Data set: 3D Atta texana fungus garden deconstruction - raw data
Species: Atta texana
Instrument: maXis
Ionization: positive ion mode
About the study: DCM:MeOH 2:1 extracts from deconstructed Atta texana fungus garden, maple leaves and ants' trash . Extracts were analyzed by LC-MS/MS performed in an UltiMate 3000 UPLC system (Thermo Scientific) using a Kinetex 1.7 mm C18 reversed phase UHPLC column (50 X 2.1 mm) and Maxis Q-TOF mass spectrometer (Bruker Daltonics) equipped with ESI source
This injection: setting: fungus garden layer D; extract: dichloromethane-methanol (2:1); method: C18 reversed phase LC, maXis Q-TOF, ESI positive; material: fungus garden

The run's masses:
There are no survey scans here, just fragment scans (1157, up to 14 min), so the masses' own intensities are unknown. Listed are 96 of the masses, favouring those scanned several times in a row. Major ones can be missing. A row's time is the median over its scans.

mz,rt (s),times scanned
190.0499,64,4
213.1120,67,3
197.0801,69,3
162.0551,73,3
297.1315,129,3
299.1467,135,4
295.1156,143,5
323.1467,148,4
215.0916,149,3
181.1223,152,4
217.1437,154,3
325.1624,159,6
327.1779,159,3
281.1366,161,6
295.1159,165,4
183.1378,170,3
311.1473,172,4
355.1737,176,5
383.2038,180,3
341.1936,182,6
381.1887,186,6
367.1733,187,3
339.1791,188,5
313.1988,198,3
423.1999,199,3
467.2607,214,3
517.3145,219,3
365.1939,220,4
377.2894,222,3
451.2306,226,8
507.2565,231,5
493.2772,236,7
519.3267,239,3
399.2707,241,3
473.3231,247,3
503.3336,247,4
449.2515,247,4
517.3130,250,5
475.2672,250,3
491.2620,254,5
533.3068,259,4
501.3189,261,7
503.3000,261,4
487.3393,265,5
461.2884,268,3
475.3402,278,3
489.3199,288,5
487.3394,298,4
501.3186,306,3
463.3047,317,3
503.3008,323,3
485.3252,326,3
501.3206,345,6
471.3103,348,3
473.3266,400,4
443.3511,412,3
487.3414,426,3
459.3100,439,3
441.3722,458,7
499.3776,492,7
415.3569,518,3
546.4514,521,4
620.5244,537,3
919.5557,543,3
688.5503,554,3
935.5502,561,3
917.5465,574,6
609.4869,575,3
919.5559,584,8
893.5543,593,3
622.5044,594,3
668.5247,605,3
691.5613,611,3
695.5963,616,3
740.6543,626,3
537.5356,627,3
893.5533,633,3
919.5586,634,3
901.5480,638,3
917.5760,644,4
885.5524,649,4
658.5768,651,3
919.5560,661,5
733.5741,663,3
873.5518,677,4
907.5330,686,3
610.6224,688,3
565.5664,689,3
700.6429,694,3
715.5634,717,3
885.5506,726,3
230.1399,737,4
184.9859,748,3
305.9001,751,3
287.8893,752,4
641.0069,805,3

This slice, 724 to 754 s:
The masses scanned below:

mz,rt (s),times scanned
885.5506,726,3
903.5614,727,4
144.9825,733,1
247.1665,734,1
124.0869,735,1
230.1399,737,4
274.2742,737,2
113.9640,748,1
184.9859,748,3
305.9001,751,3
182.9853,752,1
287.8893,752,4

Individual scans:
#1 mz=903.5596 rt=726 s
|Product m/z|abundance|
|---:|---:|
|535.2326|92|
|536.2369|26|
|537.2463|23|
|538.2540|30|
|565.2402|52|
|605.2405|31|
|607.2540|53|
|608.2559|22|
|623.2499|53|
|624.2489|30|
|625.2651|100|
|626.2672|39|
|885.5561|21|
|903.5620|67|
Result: Best ion formula, uncertain: C55H75N4O7+.
Peak assignments: 535.2326 C32H31N4O4+; 538.2540 C29H36N3O7+; 605.2405 C35H33N4O6+; 607.2540 C35H35N4O6+; 623.2499 C35H35N4O7+; 625.2651 C35H37N4O7+; 885.5561 C55H73N4O6+ loss of H2O; 903.5620 precursor
Possible structures for C55H74N4O7 [M+H]+ (probability): 7% C=Cc1c(C)c2cc3nc(c4c5nc(cc6[nH]c(cc1[nH]2)c(C)c6CC)C(C)=C5C(=O)OC4(O)C(=O)OC)C(CCC(=O)OCC=C(C)CCCC(C)CCCC(C)CCCC(C)C)C3C; 5% CCC1=C(C)C2=NC1=CC1=C(C)C3=C(O)C(O)(C(=O)OC)C(=C4NC(=CC5=NC(=C2)C(C(C)=O)=C5C)C(C)C4CCC(=O)OCC=C(C)CCCC(C)CCCC(C)CCCC(C)C)C3=N1; 88% other

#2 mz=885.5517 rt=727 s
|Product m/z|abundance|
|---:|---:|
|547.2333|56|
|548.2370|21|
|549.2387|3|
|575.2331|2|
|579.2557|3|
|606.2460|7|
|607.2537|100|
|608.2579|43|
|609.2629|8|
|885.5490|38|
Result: Likely formula C55H72N4O6 ([M+H]+, ion C55H73N4O6+). Class: Tetrapyrroles and derivatives.
Peak assignments: 547.2333 C33H31N4O4+; 607.2537 C35H35N4O6+; 885.5490 precursor

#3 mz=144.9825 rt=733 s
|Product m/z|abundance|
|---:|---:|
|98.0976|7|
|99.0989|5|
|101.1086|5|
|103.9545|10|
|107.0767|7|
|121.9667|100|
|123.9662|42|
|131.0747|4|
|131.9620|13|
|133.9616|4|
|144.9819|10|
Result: Likely inorganic or metal-containing ion.

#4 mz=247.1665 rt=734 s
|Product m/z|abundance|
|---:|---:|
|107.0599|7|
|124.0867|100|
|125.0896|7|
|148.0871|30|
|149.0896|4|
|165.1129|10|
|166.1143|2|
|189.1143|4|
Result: Best ion formula, uncertain: C12H19N6+.
Peak assignments: 107.0599 C6H7N2+ loss of C6H12N4; 124.0867 C6H10N3+ loss of C6H9N3; 148.0871 C8H10N3+ loss of C4H9N3; 165.1129 C8H13N4+ loss of C4H6N2; 189.1143 C10H13N4+ loss of C2H6N2

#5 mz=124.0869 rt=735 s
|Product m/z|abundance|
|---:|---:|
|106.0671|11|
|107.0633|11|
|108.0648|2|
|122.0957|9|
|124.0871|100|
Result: Ion formula C6H10N3+; adduct and structure open. A better scan would help confirm this.

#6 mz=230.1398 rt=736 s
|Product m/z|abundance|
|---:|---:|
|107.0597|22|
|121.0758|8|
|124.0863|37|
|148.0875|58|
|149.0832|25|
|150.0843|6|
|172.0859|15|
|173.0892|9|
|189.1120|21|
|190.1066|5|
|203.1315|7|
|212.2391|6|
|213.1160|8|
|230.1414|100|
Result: Fragments with one fitting formula: 172.0859 C10H10N3+, 124.0863 C6H10N3+, 121.0758 C7H9N2+, 107.0597 C6H7N2+.

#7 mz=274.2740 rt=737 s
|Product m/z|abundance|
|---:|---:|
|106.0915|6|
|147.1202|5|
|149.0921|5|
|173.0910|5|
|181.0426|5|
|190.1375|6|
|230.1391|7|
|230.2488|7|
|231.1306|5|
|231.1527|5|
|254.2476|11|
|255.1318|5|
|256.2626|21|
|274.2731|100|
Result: Ion formula C16H36NO2+; adduct and structure open.

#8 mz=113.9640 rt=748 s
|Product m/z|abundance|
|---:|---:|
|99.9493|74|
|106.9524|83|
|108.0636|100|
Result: Likely inorganic or metal-containing ion. A better scan would help confirm this.

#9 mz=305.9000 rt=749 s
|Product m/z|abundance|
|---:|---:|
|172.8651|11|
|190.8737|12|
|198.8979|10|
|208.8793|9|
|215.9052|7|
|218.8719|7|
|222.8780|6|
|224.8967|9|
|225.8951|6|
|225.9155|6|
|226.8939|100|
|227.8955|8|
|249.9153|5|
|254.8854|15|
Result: Best ion formula, uncertain: C4H6BrNO8P+.

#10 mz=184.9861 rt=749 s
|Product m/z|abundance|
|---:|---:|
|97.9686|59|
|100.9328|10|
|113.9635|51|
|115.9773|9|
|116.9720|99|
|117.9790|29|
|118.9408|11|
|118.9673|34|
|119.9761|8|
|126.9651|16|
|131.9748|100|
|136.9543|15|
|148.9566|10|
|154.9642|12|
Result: Likely inorganic or metal-containing ion.

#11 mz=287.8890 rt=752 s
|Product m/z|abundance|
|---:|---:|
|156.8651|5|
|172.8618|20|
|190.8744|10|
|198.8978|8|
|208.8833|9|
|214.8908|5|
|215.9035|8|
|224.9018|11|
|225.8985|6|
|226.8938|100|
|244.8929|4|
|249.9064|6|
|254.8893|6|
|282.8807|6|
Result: Likely inorganic or metal-containing ion.

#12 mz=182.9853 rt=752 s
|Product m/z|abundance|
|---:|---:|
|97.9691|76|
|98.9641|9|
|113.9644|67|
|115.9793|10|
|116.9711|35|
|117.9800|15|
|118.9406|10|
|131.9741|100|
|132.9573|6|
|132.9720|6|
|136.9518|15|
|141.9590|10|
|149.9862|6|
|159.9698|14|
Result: Likely inorganic or metal-containing ion.

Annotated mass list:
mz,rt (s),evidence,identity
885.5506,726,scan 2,probably C55H72N4O6 [M+H]+
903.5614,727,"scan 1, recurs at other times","tentatively C55H75N4O7+ (perhaps background, or a peak's tail)"
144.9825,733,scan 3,probably an inorganic or metal-containing ion
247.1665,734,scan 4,tentatively C12H19N6+
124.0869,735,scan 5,probably C6H10N3+
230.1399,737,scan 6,unknown
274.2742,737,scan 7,probably C16H36NO2+
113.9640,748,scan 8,probably an inorganic or metal-containing ion
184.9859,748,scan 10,probably an inorganic or metal-containing ion
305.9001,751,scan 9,tentatively C4H6BrNO8P+
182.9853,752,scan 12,probably an inorganic or metal-containing ion
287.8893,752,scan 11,probably an inorganic or metal-containing ion